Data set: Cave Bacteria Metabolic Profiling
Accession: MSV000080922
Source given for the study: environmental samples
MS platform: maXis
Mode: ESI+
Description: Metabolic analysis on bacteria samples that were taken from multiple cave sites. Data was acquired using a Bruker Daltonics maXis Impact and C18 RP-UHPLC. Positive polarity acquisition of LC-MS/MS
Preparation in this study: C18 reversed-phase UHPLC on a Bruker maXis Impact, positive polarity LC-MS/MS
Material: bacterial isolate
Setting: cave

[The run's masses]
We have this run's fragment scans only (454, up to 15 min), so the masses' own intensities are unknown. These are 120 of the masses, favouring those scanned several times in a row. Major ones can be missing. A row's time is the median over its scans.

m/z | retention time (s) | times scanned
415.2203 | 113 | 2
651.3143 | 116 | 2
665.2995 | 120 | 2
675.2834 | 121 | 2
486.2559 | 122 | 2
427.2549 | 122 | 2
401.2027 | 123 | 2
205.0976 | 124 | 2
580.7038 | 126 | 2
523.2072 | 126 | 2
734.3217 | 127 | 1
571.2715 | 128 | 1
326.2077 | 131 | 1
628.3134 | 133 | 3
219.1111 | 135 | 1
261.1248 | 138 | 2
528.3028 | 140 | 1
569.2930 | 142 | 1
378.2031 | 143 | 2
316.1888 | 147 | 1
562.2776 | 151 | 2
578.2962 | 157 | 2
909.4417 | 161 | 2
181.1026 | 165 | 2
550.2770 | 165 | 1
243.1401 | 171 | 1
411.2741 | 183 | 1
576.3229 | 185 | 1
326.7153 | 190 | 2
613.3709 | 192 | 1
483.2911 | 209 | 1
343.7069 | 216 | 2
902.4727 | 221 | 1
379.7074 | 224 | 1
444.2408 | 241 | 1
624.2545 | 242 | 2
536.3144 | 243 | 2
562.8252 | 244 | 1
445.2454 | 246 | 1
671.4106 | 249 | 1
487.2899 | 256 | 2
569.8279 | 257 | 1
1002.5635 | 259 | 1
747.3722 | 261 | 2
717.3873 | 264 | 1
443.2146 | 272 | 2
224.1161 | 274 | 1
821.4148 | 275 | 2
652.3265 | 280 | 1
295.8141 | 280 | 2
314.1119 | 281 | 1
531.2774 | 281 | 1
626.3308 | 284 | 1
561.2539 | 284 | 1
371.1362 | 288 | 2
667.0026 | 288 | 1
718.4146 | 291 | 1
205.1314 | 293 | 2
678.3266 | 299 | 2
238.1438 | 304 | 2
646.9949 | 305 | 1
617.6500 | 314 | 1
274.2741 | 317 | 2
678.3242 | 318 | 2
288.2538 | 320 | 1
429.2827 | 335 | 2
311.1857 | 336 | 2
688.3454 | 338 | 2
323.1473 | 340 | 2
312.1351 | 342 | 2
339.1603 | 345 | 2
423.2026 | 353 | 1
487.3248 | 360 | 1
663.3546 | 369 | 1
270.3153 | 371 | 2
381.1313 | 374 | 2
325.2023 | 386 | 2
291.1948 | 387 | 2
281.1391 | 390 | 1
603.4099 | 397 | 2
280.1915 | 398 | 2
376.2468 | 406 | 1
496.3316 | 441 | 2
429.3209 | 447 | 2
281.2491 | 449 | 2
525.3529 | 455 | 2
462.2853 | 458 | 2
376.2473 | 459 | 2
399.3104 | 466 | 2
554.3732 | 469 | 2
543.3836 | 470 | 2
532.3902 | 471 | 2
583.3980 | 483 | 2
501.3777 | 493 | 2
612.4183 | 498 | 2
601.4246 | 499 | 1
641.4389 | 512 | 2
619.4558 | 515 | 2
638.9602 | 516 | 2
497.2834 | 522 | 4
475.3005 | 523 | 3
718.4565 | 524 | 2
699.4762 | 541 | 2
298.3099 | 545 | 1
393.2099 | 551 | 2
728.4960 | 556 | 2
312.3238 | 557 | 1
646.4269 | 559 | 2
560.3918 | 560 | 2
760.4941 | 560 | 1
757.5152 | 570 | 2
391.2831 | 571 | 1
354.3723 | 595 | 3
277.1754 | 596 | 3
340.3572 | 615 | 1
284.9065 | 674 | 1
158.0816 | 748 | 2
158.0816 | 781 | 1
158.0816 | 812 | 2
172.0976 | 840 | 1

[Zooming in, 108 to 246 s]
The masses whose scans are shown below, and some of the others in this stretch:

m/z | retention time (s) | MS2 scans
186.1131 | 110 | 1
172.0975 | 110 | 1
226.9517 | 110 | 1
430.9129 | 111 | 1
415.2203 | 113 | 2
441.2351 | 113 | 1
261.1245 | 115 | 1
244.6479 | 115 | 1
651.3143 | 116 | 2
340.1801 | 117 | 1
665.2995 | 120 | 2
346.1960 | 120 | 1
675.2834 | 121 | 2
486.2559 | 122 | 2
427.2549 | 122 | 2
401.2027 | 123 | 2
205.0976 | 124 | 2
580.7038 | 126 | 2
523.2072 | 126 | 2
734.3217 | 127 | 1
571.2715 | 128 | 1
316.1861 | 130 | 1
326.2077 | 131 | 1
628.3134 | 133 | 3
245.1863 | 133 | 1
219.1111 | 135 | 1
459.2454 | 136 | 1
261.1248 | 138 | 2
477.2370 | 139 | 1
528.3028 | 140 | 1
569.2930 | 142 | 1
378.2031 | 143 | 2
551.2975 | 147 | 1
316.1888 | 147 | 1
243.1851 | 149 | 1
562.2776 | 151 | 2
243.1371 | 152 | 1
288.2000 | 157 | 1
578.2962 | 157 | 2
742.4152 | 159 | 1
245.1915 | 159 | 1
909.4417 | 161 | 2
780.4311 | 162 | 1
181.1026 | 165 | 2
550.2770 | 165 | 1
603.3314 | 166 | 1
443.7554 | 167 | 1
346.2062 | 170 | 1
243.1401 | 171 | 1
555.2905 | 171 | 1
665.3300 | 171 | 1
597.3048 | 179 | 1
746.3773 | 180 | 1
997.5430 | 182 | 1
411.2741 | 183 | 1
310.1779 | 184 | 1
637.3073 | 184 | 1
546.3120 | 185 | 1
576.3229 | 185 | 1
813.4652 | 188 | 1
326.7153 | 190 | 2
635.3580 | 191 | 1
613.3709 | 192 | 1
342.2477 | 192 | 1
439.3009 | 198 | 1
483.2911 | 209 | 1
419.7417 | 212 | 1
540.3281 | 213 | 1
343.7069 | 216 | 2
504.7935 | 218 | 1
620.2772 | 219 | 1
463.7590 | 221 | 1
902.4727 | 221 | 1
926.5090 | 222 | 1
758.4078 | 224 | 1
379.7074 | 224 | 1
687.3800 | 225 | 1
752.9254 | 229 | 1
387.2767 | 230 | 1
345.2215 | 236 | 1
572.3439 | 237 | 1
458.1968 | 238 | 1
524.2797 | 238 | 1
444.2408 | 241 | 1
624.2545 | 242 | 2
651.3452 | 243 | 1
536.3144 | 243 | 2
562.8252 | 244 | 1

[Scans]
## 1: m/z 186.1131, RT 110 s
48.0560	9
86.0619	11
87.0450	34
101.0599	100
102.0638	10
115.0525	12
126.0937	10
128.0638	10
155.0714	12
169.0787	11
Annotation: Tentative composition C9H16NO3+. (p = 0.63).
Peaks:
  86.0619 C4H8NO+
  87.0450 C4H7O2+ loss of C5H9NO
  101.0599 C5H9O2+ loss of C4H7NO
  115.0525 C9H7+
  155.0714 C8H11O3+ loss of CH5N

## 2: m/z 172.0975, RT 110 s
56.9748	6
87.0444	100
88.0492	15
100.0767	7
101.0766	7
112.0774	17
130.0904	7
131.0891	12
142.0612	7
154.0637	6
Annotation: Ion C8H14NO3+, likely [M+H]+ of C8H13NO3; structure open. (p = 0.77).
Peaks:
  87.0444 C4H7O2+ loss of C4H7NO
  100.0767 C5H10NO+ loss of C3H4O2
  112.0774 C6H10NO+ loss of C2H4O2

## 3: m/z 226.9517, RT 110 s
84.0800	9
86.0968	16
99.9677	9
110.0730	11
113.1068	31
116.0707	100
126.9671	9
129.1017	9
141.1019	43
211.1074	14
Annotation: Likely salt cluster ion. A better scan would help confirm this. (p = 0.74)

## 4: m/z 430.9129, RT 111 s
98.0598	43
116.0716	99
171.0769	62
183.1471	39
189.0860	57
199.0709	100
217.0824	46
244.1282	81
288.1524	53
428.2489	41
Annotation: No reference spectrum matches. No confident formula. Low-mass fragments fit 116.0716 C5H10NO2+.

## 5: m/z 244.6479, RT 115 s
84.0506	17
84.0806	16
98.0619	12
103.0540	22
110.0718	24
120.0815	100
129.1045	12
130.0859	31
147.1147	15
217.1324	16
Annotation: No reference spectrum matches. No confident formula.

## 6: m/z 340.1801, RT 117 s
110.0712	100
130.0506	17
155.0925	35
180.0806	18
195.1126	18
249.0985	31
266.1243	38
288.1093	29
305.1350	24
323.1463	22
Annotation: Likely metal adduct ion. (p = 0.62)

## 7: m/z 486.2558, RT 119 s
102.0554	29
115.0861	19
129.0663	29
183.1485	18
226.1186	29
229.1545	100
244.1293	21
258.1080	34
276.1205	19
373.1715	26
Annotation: Ion C21H36N5O8+, likely [M+H]+ of C21H35N5O8; structure open. A better scan would help confirm this. (p = 0.92).
Peaks:
  102.0554 C4H8NO2+
  115.0861 C5H11N2O+
  129.0663 C5H9N2O2+
  183.1485 C10H19N2O+
  226.1186 C10H16N3O3+
  229.1545 C11H21N2O3+
  244.1293 C10H18N3O4+
  258.1080 C10H16N3O5+
  373.1715 C15H25N4O7+

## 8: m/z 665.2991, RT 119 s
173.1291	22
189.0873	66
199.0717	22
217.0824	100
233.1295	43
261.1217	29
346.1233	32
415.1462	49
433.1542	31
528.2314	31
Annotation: Ion C26H45N6O14+, likely [M+H]+ of C26H44N6O14; structure open. (p = 0.89). Likely class: Polypeptides.
Peaks:
  173.1291 C8H17N2O2+
  233.1295 C13H17N2O2+

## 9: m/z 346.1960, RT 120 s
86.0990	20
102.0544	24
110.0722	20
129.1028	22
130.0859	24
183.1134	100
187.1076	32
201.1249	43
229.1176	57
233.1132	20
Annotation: Tentative composition C15H28N3O6+. (p = 0.58).
Peaks:
  102.0544 C4H8NO2+
  110.0722 C5H8N3+
  129.1028 C6H13N2O+
  130.0859 C6H12NO2+
  183.1134 C9H15N2O2+
  187.1076 C8H15N2O3+
  201.1249 C9H17N2O3+
  229.1176 C10H17N2O4+
  233.1132 C9H17N2O5+
Ranked candidates for C15H27N3O6 [M+H]+:
  Leu-Asp-Val, CC(C)CC(N)C(=O)NC(CC(=O)O)C(=O)NC(C(=O)O)C(C)C (0.18)
  Glu-Val-Val, CC(C)C(NC(=O)C(NC(=O)C(N)CCC(=O)O)C(C)C)C(=O)O (0.11)
  Ile-Asp-Val, CCC(C)C(N)C(=O)NC(CC(=O)O)C(=O)NC(C(=O)O)C(C)C (0.04)
  Asp-Ile-Val, CCC(C)C(NC(=O)C(N)CC(=O)O)C(=O)NC(C(=O)O)C(C)C (0.04)
  none of these (0.63)

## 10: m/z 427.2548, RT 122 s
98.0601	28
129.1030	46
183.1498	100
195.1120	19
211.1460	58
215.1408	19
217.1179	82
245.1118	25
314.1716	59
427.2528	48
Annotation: Ion C20H35N4O6+, likely [M+H]+ of C20H34N4O6; structure open. A better scan would help confirm this. (p = 0.90).
Peaks:
  98.0601 C5H8NO+
  129.1030 C6H13N2O+
  183.1498 C10H19N2O+
  195.1120 C10H15N2O2+
  217.1179 C9H17N2O4+
  245.1118 C10H17N2O5+
  427.2528 precursor

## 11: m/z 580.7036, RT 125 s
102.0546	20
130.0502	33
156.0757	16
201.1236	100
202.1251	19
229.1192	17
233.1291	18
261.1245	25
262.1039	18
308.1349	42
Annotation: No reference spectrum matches. No confident formula. Low-mass fragments fit 102.0546 C4H8NO2+.

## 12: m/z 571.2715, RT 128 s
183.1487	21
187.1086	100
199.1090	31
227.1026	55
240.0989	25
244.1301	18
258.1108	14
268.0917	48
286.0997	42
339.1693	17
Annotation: Ion C24H39N6O10+, likely [M+H]+ of C24H38N6O10; structure open. A better scan would help confirm this. (p = 0.75).
Peaks:
  183.1487 C10H19N2O+
  187.1086 C8H15N2O3+
  199.1090 C9H15N2O3+
  240.0989 C10H14N3O4+
  244.1301 C10H18N3O4+

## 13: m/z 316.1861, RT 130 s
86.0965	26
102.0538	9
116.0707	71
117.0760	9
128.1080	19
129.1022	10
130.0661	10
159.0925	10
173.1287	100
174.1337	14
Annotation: Tentative composition C14H26N3O5+. (p = 0.58).
Peaks:
  86.0965 C5H12N+
  102.0538 C4H8NO2+
  116.0707 C5H10NO2+
  128.1080 C7H14NO+
  129.1022 C6H13N2O+
  130.0661 C9H8N+
  159.0925 C10H11N2+
  173.1287 C8H17N2O2+
Ranked candidates for C14H25N3O5 [M+H]+:
  Ser-Leu-Pro, CC(C)CC(NC(=O)C(N)CO)C(=O)N1CCCC1C(=O)O (0.14)
  Thr-Val-Pro, CC(C)C(NC(=O)C(N)C(C)O)C(=O)N1CCCC1C(=O)O (0.12)
  Leu-Ser-Pro, CC(C)CC(N)C(=O)NC(CO)C(=O)N1CCCC1C(=O)O (0.09)
  Ser-Ile-Pro, CCC(C)C(NC(=O)C(N)CO)C(=O)N1CCCC1C(=O)O (0.08)
  Ile-Ser-Pro, CCC(C)C(N)C(=O)NC(CO)C(=O)N1CCCC1C(=O)O (0.04)
  none of these (0.53)

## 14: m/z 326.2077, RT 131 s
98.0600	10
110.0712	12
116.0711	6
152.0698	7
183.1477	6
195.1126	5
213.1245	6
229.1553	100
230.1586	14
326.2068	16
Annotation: Tentatively Pro-Pro-Ile, CCC(C)C(NC(=O)C1CCCN1C(=O)C1CCCN1)C(=O)O or a related isomer (C16H27N3O4, [M+H]+). (p = 0.50). Likely class: Polypeptides.
Peaks:
  98.0600 C5H8NO+
  110.0712 C5H8N3+
  116.0711 C5H10NO2+
  152.0698 C8H10NO2+
  183.1477 C10H19N2O+
  195.1126 C10H15N2O2+
  213.1245 C10H17N2O3+
  229.1553 C11H21N2O3+ loss of C5H7NO
  326.2068 precursor
Ranked candidates for C16H27N3O4 [M+H]+:
  Pro-Pro-Ile, CCC(C)C(NC(=O)C1CCCN1C(=O)C1CCCN1)C(=O)O (0.34)
  none of these (0.66)

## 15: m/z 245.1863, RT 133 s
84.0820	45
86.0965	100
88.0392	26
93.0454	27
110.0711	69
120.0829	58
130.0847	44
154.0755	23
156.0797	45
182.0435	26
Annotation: Ion C12H25N2O3+, likely [M+H]+ of C12H24N2O3; structure open. (p = 0.76). Likely class: Carboxylic acids and derivatives. A better scan would help confirm this.
Peaks:
  84.0820 C5H10N+
  86.0965 C5H12N+
  88.0392 C3H6NO2+
  93.0454 C5H5N2+
  130.0847 C6H12NO2+

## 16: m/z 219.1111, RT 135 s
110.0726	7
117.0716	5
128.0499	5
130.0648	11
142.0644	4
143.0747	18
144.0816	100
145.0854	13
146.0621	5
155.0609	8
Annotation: Tentative composition C12H15N2O2+. A better scan would help confirm this. (p = 0.72).
Peaks:
  117.0716 C9H9+
  128.0499 C9H6N+ loss of C3H9NO2
  130.0648 C9H8N+ loss of C3H7NO2
  142.0644 C10H8N+ loss of C2H7NO2
  144.0816 C10H10N+ loss of C2H5NO2
  155.0609 C10H7N2+
Ranked candidates for C12H14N2O2 [M+H]+:
  COC(=O)NCCc1c[nH]c2ccccc12 (0.09)
  N-hydroxy-N-[2-(1H-indol-3-yl)ethyl]acetamide, CC(=O)N(O)CCc1c[nH]c2ccccc12 (0.03)
  none of these (0.88)

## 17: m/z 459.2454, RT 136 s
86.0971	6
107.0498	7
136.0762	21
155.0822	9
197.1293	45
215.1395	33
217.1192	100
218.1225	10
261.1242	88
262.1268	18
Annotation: Ion C20H35N4O8+, likely [M+H]+ of C20H34N4O8; structure open. (p = 0.97).
Peaks:
  86.0971 C5H12N+
  107.0498 C7H7O+
  136.0762 C8H10NO+
  155.0822 C7H11N2O2+
  197.1293 C10H17N2O2+
  215.1395 C10H19N2O3+
  217.1192 C9H17N2O4+
Ranked candidates for C20H34N4O8 [M+H]+:
  CCC(C)C(NC(=O)C(N)CCC(=O)O)C(=O)N1CCCC1C(=O)NC(C(=O)O)C(C)O (in silico) (0.09)
  CC(C)CC(NC(=O)C(N)CCC(=O)O)C(=O)N1CCCC1C(=O)NC(C(=O)O)C(C)O (in silico) (0.06)
  none of these (0.85)

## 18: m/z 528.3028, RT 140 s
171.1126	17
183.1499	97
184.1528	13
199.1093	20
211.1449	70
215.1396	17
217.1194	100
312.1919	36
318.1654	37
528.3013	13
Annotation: Ion C24H42N5O8+, likely [M+H]+ of C24H41N5O8; structure open. (p = 0.98). Likely class: Polypeptides.
Peaks:
  171.1126 C8H15N2O2+
  183.1499 C10H19N2O+
  199.1093 C9H15N2O3+
  211.1449 C11H19N2O2+
  215.1396 C10H19N2O3+
  217.1194 C9H17N2O4+
  312.1919 C15H26N3O4+
  528.3013 precursor
Ranked candidates for C24H41N5O8 [M+H]+:
  CC(C)CC(NC(=O)C1CCCN1)C(=O)NC(C(=O)N1CCCC1C(=O)NC(C(=O)O)C(C)O)C(C)O (in silico) (0.13)
  CCC(C)C(NC(=O)C1CCCN1)C(=O)NC(C(=O)N1CCCC1C(=O)NC(C(=O)O)C(C)O)C(C)O (in silico) (0.05)
  none of these (0.82)

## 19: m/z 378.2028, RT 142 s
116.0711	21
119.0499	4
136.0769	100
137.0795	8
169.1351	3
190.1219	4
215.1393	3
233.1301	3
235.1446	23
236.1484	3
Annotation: [M+H]+ of C19H27N3O5; probably Tyr-Val-Pro, CC(C)C(NC(=O)C(N)Cc1ccc(O)cc1)C(=O)N1CCCC1C(=O)O or a near isomer. (p = 0.78). Likely class: Carboxylic acids and derivatives.
Peaks:
  116.0711 C5H10NO2+
  119.0499 C8H7O+
  136.0769 C8H10NO+
  235.1446 C13H19N2O2+

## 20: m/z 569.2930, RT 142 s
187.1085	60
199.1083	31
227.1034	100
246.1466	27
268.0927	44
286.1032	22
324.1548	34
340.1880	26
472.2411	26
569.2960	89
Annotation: Ion C25H41N6O9+, likely [M+H]+ of C25H40N6O9; structure open. (p = 0.97). Likely class: Polypeptides.
Peaks:
  187.1085 C8H15N2O3+
  199.1083 C9H15N2O3+
  268.0927 C11H14N3O5+
  286.1032 C11H16N3O6+
  472.2411 C20H34N5O8+ loss of C5H7NO
  569.2960 precursor
Ranked candidates for C25H40N6O9 [M+H]+:
  CCC(C)C(NC(=O)C(CCC(=O)O)NC(=O)C1CCCN1C(=O)C1CCCN1)C(=O)NC(CC(N)=O)C(=O)O (0.18)
  CC(C)CC(NC(=O)C(CCC(=O)O)NC(=O)C1CCCN1C(=O)C1CCCN1)C(=O)NC(CC(N)=O)C(=O)O (in silico) (0.04)
  none of these (0.78)

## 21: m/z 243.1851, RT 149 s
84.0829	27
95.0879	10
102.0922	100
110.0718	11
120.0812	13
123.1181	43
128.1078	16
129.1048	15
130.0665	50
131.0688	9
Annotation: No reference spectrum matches. No confident formula. Low-mass fragments fit 123.1181 C9H15+.

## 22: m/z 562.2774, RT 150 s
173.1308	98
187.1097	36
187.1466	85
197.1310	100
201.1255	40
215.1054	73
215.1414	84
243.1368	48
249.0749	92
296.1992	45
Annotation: Ion C23H40N5O11+, likely [M+H]+ of C23H39N5O11; structure open. (p = 0.95).
Peaks:
  173.1308 C13H17+
  187.1466 C14H19+
  197.1310 C15H17+

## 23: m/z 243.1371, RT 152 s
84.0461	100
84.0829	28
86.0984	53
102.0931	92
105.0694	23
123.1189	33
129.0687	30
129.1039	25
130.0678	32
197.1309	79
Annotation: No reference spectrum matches. No confident formula. Neutral losses: CH2O2 to 197.1309. Low-mass fragments fit 102.0931 C5H12NO+, 84.0461 C4H6NO+.

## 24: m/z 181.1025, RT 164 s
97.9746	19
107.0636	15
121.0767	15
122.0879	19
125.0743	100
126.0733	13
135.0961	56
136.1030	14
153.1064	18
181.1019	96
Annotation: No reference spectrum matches. No confident formula. Neutral losses: CO to 153.1064, CH2O2 to 135.0961.

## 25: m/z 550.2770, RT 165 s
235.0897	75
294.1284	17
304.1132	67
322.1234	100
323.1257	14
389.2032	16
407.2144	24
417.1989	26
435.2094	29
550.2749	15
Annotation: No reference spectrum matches. Formula candidates: C25H45NO10P+, score 0.51. Top candidate: [M+H]+ of C25H44NO10P. If C25H45NO10P+: fragments: 322.1234 C9H25NO9P+, 304.1132 C9H23NO8P+.

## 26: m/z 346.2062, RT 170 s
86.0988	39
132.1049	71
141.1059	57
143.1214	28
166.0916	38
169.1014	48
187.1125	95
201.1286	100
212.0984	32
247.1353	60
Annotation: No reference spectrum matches. No confident formula.

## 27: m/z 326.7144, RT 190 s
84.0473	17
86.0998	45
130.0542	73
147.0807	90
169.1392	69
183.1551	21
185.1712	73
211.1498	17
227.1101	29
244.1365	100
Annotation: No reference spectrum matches. No confident formula.

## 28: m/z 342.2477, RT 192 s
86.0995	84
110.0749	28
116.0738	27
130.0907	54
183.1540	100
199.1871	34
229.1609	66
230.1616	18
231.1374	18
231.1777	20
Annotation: Tentative composition C15H36NO7+. The call may need more than this one scan. Some main peaks are unassigned, so the spectrum may be mixed.

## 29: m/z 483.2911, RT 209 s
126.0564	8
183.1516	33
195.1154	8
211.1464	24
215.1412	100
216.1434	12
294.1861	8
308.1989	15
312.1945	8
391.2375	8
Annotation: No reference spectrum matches. No confident formula.

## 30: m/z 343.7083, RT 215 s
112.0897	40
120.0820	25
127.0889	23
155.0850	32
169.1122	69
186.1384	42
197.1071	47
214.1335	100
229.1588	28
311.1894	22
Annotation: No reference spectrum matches. No confident formula.

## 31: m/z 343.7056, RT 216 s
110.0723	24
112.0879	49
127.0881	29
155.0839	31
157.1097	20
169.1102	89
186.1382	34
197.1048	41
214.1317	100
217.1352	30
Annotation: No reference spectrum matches. No confident formula.

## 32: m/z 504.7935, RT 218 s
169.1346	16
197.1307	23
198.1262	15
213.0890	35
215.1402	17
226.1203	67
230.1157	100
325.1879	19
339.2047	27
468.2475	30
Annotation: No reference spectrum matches. No confident formula.

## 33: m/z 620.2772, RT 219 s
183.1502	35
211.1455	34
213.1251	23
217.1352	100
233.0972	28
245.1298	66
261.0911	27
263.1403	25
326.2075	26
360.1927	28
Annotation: Ion C29H42N5O8S+, likely [M+H]+ of C29H41N5O8S; structure open. (p = 0.91). Likely class: Polypeptides. A better scan would help confirm this.
Peaks:
  183.1502 C10H19N2O+
  211.1455 C11H19N2O2+
Ranked candidates for C29H41N5O8S [M+H]+:
  CSCCC(NC(=O)C(N)CCC(=O)O)C(=O)N1CCCC1C(=O)NC(Cc1ccccc1)C(=O)N1CCCC1C(=O)O (in silico) (0.21)
  none of these (0.79)

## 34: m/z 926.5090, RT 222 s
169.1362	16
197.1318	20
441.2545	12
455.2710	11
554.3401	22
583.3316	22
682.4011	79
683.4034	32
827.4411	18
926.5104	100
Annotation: Tentative composition C45H68N9O12+. A better scan would help confirm this. (p = 0.69).
Peaks:
  197.1318 C15H17+

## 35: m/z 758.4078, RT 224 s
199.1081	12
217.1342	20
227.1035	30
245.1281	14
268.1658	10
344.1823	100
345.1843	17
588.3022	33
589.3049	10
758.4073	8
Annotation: Ion C37H56N7O10+, likely [M+H]+ of C37H55N7O10; structure open. (p = 0.88). Likely class: Carboxylic acids and derivatives.
Peaks:
  199.1081 C9H15N2O3+
  217.1342 C13H17N2O+
  245.1281 C14H17N2O2+
  268.1658 C13H22N3O3+
  758.4073 precursor
Ranked candidates for C37H55N7O10 [M+H]+:
  CC(NC(=O)C(N)C(C)C)C(=O)N1CCCC1C(=O)NC(Cc1ccccc1)C(=O)N1CCCC1C(=O)NC(CCC(=O)O)C(=O)NC(C(=O)O)C(C)C (in silico) (0.22)
  none of these (0.78)

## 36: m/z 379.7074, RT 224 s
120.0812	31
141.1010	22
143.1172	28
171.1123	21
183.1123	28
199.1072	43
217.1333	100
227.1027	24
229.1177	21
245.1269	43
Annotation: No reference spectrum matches. No confident formula.

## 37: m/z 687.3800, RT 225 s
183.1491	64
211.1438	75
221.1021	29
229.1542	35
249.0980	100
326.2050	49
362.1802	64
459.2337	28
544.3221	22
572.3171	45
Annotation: Ion C33H51N8O8+, likely [M+H]+ of C33H50N8O8; structure open. (p = 0.94). Likely class: Polypeptides.
Peaks:
  183.1491 C10H19N2O+
Ranked candidates for C33H50N8O8 [M+H]+:
  CC(C)CC(NC(=O)C1CCCN1C(=O)C(CC(C)C)NC(=O)C(Cc1cnc[nH]1)NC(=O)C1CCC(=O)N1)C(=O)N1CCCC1C(=O)O (in silico) (0.07)
  CCC(C)C(NC(=O)C1CCCN1C(=O)C(CC(C)C)NC(=O)C(Cc1cnc[nH]1)NC(=O)C1CCC(=O)N1)C(=O)N1CCCC1C(=O)O (in silico) (0.05)
  none of these (0.88)

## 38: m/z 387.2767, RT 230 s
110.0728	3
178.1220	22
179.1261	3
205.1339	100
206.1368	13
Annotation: Composition C20H36N4NaO2+; not identified further. (p = 0.98).
Peaks:
  205.1339 C12H17N2O+

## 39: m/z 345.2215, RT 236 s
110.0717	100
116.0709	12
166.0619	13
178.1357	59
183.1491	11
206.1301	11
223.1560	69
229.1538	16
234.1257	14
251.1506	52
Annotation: Probably not a sample metabolite as such: magnesium adduct ion, MgC13H34N2O5Na+. (p = 0.51)

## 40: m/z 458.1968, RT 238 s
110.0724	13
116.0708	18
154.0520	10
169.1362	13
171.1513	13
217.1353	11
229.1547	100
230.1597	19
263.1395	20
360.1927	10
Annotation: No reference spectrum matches. No confident formula. Low-mass fragments fit 171.1513 C9H19N2O+, 116.0708 C5H10NO2+.

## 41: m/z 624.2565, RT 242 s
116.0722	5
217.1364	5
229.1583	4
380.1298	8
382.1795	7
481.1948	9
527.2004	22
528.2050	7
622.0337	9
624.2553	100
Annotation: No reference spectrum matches. No confident formula. Low-mass fragments fit 116.0722 C5H10NO2+.

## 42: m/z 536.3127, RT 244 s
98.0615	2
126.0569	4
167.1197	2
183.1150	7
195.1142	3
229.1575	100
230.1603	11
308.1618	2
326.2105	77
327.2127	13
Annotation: Ion C26H42N5O7+, likely [M+H]+ of C26H41N5O7; structure open. (p = 1.00). Likely class: Polypeptides.
Ranked candidates for C26H41N5O7 [M+H]+:
  CCC(C)C(NC(=O)C1CCCN1C(=O)C1CCCN1C(=O)C(NC(=O)C1CCC(=O)N1)C(C)C)C(=O)O (in silico) (0.10)
  CC(C)CC(NC(=O)C1CCCN1C(=O)C1CCCN1C(=O)C(NC(=O)C1CCC(=O)N1)C(C)C)C(=O)O (in silico) (0.06)
  none of these (0.84)

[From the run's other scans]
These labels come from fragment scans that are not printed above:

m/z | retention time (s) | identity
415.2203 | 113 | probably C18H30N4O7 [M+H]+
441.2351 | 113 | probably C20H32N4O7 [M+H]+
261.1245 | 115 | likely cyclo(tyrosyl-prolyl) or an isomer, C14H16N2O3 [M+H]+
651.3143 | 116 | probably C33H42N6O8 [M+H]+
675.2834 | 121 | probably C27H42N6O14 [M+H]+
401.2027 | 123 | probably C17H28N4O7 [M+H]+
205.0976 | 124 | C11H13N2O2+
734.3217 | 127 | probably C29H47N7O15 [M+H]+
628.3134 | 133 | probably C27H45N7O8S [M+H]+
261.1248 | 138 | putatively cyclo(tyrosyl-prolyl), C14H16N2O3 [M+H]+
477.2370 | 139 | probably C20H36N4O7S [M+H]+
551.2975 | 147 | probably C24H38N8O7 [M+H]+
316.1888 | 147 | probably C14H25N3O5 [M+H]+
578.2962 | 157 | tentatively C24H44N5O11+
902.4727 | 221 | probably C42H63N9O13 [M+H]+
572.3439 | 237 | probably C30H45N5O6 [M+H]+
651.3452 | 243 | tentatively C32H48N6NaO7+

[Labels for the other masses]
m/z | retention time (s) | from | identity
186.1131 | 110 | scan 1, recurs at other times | tentatively C9H16NO3+ (perhaps background, or a peak's tail)
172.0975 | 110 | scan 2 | probably C8H13NO3 [M+H]+
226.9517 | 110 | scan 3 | probably a salt cluster ion
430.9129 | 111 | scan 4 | not assigned
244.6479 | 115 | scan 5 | not assigned
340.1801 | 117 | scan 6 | probably a metal adduct ion
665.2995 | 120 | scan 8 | probably C26H44N6O14 [M+H]+
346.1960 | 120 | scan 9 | tentatively C15H28N3O6+
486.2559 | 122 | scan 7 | probably C21H35N5O8 [M+H]+
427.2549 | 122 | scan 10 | probably C20H34N4O6 [M+H]+
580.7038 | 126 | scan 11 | not assigned
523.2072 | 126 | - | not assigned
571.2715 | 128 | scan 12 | probably C24H38N6O10 [M+H]+
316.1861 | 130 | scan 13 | tentatively C14H26N3O5+
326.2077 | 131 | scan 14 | tentatively Pro-Pro-Ile or an isomer, C16H27N3O4 [M+H]+
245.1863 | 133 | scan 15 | probably C12H24N2O3 [M+H]+
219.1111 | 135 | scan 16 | tentatively C12H15N2O2+
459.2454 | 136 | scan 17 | probably C20H34N4O8 [M+H]+
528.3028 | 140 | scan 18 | probably C24H41N5O8 [M+H]+
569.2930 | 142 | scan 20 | probably C25H40N6O9 [M+H]+
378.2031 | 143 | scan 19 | likely Tyr-Val-Pro or an isomer, C19H27N3O5 [M+H]+
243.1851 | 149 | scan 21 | not assigned
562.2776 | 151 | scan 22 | probably C23H39N5O11 [M+H]+
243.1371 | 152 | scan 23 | not assigned
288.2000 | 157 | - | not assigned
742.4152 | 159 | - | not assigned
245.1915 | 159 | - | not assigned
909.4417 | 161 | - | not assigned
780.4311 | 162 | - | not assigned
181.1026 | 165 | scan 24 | not assigned
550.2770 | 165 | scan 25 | not assigned
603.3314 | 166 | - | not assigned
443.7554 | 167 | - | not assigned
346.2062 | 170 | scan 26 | not assigned
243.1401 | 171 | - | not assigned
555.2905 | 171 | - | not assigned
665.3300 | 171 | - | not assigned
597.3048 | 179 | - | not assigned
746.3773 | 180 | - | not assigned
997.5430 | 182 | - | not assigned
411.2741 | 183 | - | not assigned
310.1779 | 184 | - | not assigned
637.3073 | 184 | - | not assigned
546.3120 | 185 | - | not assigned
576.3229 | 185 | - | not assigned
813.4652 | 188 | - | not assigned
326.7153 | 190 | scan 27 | not assigned
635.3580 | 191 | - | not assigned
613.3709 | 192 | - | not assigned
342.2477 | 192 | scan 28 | tentatively C15H36NO7+ (the spectrum may be mixed)
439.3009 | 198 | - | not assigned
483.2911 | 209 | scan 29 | not assigned
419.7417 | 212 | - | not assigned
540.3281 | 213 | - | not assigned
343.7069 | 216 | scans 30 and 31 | not assigned
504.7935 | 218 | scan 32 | not assigned
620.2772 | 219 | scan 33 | probably C29H41N5O8S [M+H]+
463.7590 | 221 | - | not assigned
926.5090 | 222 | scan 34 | tentatively C45H68N9O12+
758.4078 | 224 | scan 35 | probably C37H55N7O10 [M+H]+
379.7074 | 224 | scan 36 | not assigned
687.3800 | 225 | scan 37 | probably C33H50N8O8 [M+H]+
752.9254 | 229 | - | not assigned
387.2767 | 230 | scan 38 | C20H36N4NaO2+
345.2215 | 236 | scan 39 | probably a magnesium adduct ion
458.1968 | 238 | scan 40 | not assigned
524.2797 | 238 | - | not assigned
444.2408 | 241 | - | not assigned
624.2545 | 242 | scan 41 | not assigned
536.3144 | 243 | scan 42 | probably C26H41N5O7 [M+H]+
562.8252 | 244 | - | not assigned